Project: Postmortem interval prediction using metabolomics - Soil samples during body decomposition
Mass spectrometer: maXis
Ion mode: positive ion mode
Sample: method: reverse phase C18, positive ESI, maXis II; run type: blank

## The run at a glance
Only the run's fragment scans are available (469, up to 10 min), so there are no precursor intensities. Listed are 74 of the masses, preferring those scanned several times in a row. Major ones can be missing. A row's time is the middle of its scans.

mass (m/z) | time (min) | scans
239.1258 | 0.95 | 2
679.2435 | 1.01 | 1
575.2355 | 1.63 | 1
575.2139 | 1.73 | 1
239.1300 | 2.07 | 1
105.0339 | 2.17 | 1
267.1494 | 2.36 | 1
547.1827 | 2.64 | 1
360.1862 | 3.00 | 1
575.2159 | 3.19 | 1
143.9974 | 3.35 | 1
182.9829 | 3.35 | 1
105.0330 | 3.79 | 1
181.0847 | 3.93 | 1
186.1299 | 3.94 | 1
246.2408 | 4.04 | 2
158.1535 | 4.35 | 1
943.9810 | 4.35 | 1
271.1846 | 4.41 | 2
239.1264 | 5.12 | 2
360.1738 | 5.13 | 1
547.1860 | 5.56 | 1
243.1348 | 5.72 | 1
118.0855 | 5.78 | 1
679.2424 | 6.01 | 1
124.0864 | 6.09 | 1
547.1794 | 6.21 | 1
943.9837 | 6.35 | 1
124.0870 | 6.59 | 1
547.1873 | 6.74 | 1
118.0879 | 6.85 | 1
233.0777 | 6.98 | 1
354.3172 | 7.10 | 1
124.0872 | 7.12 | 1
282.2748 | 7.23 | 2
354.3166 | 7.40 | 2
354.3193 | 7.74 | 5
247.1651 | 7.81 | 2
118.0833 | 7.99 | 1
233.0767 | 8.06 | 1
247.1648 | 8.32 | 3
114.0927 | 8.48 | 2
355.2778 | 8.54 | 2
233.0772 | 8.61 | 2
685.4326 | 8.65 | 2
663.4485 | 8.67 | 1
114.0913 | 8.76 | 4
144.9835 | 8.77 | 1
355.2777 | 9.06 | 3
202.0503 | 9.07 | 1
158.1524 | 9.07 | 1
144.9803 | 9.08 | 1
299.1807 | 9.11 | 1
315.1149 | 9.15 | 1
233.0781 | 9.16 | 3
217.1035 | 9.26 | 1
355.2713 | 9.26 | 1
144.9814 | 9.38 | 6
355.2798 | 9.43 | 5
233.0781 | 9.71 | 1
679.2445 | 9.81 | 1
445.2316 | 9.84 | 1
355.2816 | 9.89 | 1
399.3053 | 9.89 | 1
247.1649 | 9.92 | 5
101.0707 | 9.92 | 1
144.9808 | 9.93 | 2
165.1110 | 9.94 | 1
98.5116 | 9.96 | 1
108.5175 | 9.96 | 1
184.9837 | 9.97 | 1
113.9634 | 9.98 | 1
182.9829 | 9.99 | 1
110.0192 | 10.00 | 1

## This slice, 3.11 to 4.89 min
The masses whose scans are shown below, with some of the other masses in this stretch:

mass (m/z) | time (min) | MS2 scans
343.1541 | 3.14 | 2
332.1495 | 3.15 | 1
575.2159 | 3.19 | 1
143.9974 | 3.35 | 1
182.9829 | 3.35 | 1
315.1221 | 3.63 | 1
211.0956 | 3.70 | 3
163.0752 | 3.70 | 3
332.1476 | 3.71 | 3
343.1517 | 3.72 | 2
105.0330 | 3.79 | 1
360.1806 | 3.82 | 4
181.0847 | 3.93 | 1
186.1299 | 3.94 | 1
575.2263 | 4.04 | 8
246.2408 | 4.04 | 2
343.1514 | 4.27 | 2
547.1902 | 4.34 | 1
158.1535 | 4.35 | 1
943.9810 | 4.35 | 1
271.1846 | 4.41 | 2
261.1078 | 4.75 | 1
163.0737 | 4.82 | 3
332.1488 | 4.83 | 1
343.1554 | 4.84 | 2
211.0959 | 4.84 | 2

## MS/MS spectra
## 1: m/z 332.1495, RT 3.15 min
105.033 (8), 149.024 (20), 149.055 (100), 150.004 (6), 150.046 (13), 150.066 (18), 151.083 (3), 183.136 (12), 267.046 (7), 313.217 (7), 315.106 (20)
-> The ion is C18H22NO5+. Much of the strong signal is not assigned to this ion.

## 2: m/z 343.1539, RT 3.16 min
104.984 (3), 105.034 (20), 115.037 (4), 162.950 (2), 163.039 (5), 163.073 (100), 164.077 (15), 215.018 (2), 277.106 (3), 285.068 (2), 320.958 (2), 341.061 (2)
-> Tentatively Di(propylene glycol) dibenzoate, CC(COCC(C)OC(=O)c1ccccc1)OC(=O)c1ccccc1 (C20H22O5, [M+H]+). Likely class: Benzene and substituted derivatives.
Peak assignments: 105.034 = C7H5O+ | 163.039 = C9H7O3+ | 163.073 = C10H11O2+
Possible structures for C20H22O5 [M+H]+ (probability): Di(propylene glycol) dibenzoate, CC(COCC(C)OC(=O)c1ccccc1)OC(=O)c1ccccc1, p=0.60 | 2-(2-benzoyloxypropoxy)propyl benzoate, CC(COC(=O)c1ccccc1)OCC(C)OC(=O)c1ccccc1, p=0.11 | 3-(3-benzoyloxypropoxy)propyl benzoate, O=C(OCCCOCCCOC(=O)c1ccccc1)c1ccccc1, p=0.10 | 2-(1-benzoyloxypropan-2-yloxy)propyl benzoate, CC(COC(=O)c1ccccc1)OC(C)COC(=O)c1ccccc1, p=0.09 | not listed, p=0.10

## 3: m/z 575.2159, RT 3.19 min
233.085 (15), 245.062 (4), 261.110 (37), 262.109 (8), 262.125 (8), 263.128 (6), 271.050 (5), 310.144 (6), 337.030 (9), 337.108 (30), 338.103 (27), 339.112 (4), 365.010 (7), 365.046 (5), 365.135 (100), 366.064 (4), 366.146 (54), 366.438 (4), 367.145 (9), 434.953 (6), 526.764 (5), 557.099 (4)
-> Best ion formula, uncertain: C31H36NaO9+. This scan alone may not settle the call.

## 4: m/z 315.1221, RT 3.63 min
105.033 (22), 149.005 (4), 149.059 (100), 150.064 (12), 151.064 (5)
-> Likely Diethylene glycol dibenzoate, O=C(OCCOCCOC(=O)c1ccccc1)c1ccccc1 (C18H18O5, [M+H]+). Likely class: Benzene and substituted derivatives. This scan alone may not settle the call.
Peak assignments: 105.033 = C7H5O+ benzoyl | 149.059 = C9H9O2+
Possible structures for C18H18O5 [M+H]+ (probability): Diethylene glycol dibenzoate, O=C(OCCOCCOC(=O)c1ccccc1)c1ccccc1, p=0.84 | not listed, p=0.16

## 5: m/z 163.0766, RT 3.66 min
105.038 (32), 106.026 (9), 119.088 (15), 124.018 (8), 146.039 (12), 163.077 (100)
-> The ion is C10H11O2+. This scan alone may not settle the call.

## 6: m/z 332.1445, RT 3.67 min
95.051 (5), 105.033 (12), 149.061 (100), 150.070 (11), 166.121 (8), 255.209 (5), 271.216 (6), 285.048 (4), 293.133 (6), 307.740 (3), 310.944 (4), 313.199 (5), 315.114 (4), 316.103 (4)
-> The ion is C18H22NO5+. This scan alone may not settle the call.
Peak assignments: 105.033 = C7H5O+ | 149.061 = C9H9O2+ | 166.121 = C10H16NO+

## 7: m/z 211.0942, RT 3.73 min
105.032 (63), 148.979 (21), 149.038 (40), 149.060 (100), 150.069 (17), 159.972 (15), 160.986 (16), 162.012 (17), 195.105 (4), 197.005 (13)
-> Tentatively 2-(2-Hydroxyethoxy)ethyl benzoate, O=C(OCCOCCO)c1ccccc1 (C11H14O4, [M+H]+).
Peak assignments: 105.032 = C7H5O+ | 149.060 = C9H9O2+ (loss of C2H6O2)
Possible structures for C11H14O4 [M+H]+ (probability): 2-(2-Hydroxyethoxy)ethyl benzoate, O=C(OCCOCCO)c1ccccc1, p=0.55 | 2-(methoxymethoxy)ethyl benzoate, COCOCCOC(=O)c1ccccc1, p=0.06 | not listed, p=0.39

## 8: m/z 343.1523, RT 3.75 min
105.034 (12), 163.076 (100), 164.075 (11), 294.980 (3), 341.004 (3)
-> [M+H]+ of C20H22O5; probably Di(propylene glycol) dibenzoate, CC(COCC(C)OC(=O)c1ccccc1)OC(=O)c1ccccc1 or a near isomer. This scan alone may not settle the call.
Peak assignments: 105.034 = C7H5O+ | 163.076 = C10H11O2+
Possible structures for C20H22O5 [M+H]+ (probability): Di(propylene glycol) dibenzoate, CC(COCC(C)OC(=O)c1ccccc1)OC(=O)c1ccccc1, p=0.47 | 2-(2-benzoyloxypropoxy)propyl benzoate, CC(COC(=O)c1ccccc1)OCC(C)OC(=O)c1ccccc1, p=0.05 | not listed, p=0.48

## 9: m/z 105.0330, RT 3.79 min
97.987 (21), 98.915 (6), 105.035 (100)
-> Best ion formula, uncertain: C7H5O+. May be an in-source fragment.

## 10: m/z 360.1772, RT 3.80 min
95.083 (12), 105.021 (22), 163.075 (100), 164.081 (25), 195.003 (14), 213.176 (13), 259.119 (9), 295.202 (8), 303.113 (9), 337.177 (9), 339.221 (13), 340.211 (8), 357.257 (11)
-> The ion is C20H26NO5+. Likely class: Benzene and substituted derivatives. This scan alone may not settle the call.
Peak assignments: 163.075 = C10H11O2+

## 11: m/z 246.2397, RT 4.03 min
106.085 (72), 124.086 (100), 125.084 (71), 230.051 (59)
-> Best ion formula, uncertain: C14H32NO2+. This scan alone may not settle the call.

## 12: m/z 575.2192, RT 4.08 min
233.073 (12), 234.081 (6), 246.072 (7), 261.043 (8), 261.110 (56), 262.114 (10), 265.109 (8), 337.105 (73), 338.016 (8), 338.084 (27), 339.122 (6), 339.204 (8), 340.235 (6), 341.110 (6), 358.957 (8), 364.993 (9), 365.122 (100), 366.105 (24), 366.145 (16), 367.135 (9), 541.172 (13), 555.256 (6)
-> Likely formula C31H36O9 ([M+Na]+, ion C31H36NaO9+). This scan alone may not settle the call.
Peak assignments: 265.109 = C14H17O5+

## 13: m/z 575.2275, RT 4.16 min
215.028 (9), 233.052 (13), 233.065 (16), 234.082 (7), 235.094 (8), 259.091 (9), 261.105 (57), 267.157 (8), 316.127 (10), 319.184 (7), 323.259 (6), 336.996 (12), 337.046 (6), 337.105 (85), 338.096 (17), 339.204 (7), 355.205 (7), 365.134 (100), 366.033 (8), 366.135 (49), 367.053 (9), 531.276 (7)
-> Likely formula C31H36O9 ([M+Na]+, ion C31H36NaO9+). This scan alone may not settle the call.
Peak assignments: 319.184 = C17H28NaO4+ | 365.134 = C20H22NaO5+

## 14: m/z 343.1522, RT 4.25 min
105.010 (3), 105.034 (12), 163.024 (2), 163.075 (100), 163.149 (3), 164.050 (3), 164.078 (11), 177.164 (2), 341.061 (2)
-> Tentatively Di(propylene glycol) dibenzoate, CC(COCC(C)OC(=O)c1ccccc1)OC(=O)c1ccccc1 (C20H22O5, [M+H]+). Likely class: Benzene and substituted derivatives.
Peak assignments: 105.034 = C7H5O+ | 163.075 = C10H11O2+
Possible structures for C20H22O5 [M+H]+ (probability): Di(propylene glycol) dibenzoate, CC(COCC(C)OC(=O)c1ccccc1)OC(=O)c1ccccc1, p=0.60 | 2-(2-benzoyloxypropoxy)propyl benzoate, CC(COC(=O)c1ccccc1)OCC(C)OC(=O)c1ccccc1, p=0.11 | 3-(3-benzoyloxypropoxy)propyl benzoate, O=C(OCCCOCCCOC(=O)c1ccccc1)c1ccccc1, p=0.10 | 2-(1-benzoyloxypropan-2-yloxy)propyl benzoate, CC(COC(=O)c1ccccc1)OC(C)COC(=O)c1ccccc1, p=0.09 | not listed, p=0.10

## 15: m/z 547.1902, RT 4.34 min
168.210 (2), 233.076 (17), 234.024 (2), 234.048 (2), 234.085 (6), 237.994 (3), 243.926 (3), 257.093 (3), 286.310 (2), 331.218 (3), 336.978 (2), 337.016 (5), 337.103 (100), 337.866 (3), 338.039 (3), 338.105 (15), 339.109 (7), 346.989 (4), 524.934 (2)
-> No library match. Ranked ion formulas (unconfirmed): C26H31N2O11+ 0.11.

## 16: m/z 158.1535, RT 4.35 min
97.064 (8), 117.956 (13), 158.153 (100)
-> Best ion formula, uncertain: C9H20NO+. This scan alone may not settle the call.

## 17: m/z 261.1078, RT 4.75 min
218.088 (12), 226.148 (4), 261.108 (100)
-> Best ion formula, uncertain: C13H18NaO4+. This ion alone may not settle the call.

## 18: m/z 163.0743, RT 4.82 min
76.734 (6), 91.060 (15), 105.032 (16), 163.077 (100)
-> The ion is C10H11O2+. This scan alone may not settle the call.

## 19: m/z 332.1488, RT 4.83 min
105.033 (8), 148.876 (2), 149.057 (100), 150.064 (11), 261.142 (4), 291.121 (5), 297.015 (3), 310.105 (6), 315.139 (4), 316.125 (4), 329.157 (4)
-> Best ion formula, uncertain: C18H22NO5+. This scan alone may not settle the call. Much of the strong signal is not assigned to this ion.

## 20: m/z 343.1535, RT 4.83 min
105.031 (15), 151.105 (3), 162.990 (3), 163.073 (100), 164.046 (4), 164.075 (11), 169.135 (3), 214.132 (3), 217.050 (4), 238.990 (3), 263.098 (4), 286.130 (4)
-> The ion is C20H23O5+. This scan alone may not settle the call. Much of the strong signal is not assigned to this ion.

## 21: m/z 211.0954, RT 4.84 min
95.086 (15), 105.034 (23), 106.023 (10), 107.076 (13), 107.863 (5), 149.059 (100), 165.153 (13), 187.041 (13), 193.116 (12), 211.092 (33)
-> Likely 2-(2-Hydroxyethoxy)ethyl benzoate, O=C(OCCOCCO)c1ccccc1 (C11H14O4, [M+H]+).
Peak assignments: 95.086 = C7H11+ | 105.034 = C7H5O+ benzoyl | 149.059 = C9H9O2+ (loss of C2H6O2)
Possible structures for C11H14O4 [M+H]+ (probability): 2-(2-Hydroxyethoxy)ethyl benzoate, O=C(OCCOCCO)c1ccccc1, p=0.70 | not listed, p=0.30

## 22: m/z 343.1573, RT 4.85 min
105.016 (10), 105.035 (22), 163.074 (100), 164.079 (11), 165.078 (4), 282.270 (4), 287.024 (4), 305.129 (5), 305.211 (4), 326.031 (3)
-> Tentatively Di(propylene glycol) dibenzoate, CC(COCC(C)OC(=O)c1ccccc1)OC(=O)c1ccccc1 (C20H22O5, [M+H]+). Likely class: Benzene and substituted derivatives. This scan alone may not settle the call.
Peak assignments: 105.016 = C3H5O4+ | 105.035 = C7H5O+ | 163.074 = C10H11O2+
Possible structures for C20H22O5 [M+H]+ (probability): Di(propylene glycol) dibenzoate, CC(COCC(C)OC(=O)c1ccccc1)OC(=O)c1ccccc1, p=0.55 | 2-(2-benzoyloxypropoxy)propyl benzoate, CC(COC(=O)c1ccccc1)OCC(C)OC(=O)c1ccccc1, p=0.09 | 3-(3-benzoyloxypropoxy)propyl benzoate, O=C(OCCCOCCCOC(=O)c1ccccc1)c1ccccc1, p=0.08 | 2-(1-benzoyloxypropan-2-yloxy)propyl benzoate, CC(COC(=O)c1ccccc1)OC(C)COC(=O)c1ccccc1, p=0.07 | not listed, p=0.21

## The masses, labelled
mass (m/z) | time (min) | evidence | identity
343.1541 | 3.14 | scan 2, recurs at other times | tentatively Di(propylene glycol) dibenzoate, C20H22O5 [M+H]+, usually a lab contaminant (perhaps background, or a peak's tail)
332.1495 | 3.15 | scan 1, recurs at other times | probably C18H22NO5+ (the spectrum may be mixed) (perhaps background, or a peak's tail)
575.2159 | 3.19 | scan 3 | tentatively C31H36NaO9+
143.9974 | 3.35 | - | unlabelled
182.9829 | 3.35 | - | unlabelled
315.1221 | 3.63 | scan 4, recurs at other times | likely Diethylene glycol dibenzoate, C18H18O5 [M+H]+, usually a lab contaminant (perhaps background, or a peak's tail)
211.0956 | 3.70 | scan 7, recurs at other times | tentatively 2-(2-Hydroxyethoxy)ethyl benzoate, C11H14O4 [M+H]+, usually a lab contaminant (perhaps background, or a peak's tail)
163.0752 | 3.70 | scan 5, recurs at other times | probably C10H11O2+ (perhaps background, or a peak's tail)
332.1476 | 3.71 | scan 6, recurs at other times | probably C18H22NO5+ (perhaps background, or a peak's tail)
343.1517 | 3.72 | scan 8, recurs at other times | likely Di(propylene glycol) dibenzoate or an isomer, C20H22O5 [M+H]+, usually a lab contaminant (perhaps background, or a peak's tail)
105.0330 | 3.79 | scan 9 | tentatively C7H5O+
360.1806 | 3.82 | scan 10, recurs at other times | probably C20H26NO5+ (perhaps background, or a peak's tail)
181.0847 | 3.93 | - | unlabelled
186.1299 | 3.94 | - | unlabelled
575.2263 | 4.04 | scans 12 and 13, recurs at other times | probably C31H36O9 [M+Na]+ (perhaps background, or a peak's tail)
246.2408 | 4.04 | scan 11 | tentatively C14H32NO2+
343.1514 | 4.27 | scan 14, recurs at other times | tentatively Di(propylene glycol) dibenzoate, C20H22O5 [M+H]+, usually a lab contaminant (perhaps background, or a peak's tail)
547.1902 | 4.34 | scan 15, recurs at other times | unlabelled (perhaps background, or a peak's tail)
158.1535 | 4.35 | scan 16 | tentatively C9H20NO+
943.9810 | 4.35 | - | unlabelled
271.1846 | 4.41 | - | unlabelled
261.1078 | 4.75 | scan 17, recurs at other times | tentatively C13H18NaO4+ (perhaps background, or a peak's tail)
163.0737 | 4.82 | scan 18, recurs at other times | probably C10H11O2+ (perhaps background, or a peak's tail)
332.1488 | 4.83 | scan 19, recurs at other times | tentatively C18H22NO5+ (the spectrum may be mixed) (perhaps background, or a peak's tail)
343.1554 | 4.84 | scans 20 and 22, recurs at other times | tentatively Di(propylene glycol) dibenzoate, C20H22O5 [M+H]+, usually a lab contaminant (perhaps background, or a peak's tail)
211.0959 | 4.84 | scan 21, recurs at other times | likely 2-(2-Hydroxyethoxy)ethyl benzoate, C11H14O4 [M+H]+, usually a lab contaminant (perhaps background, or a peak's tail)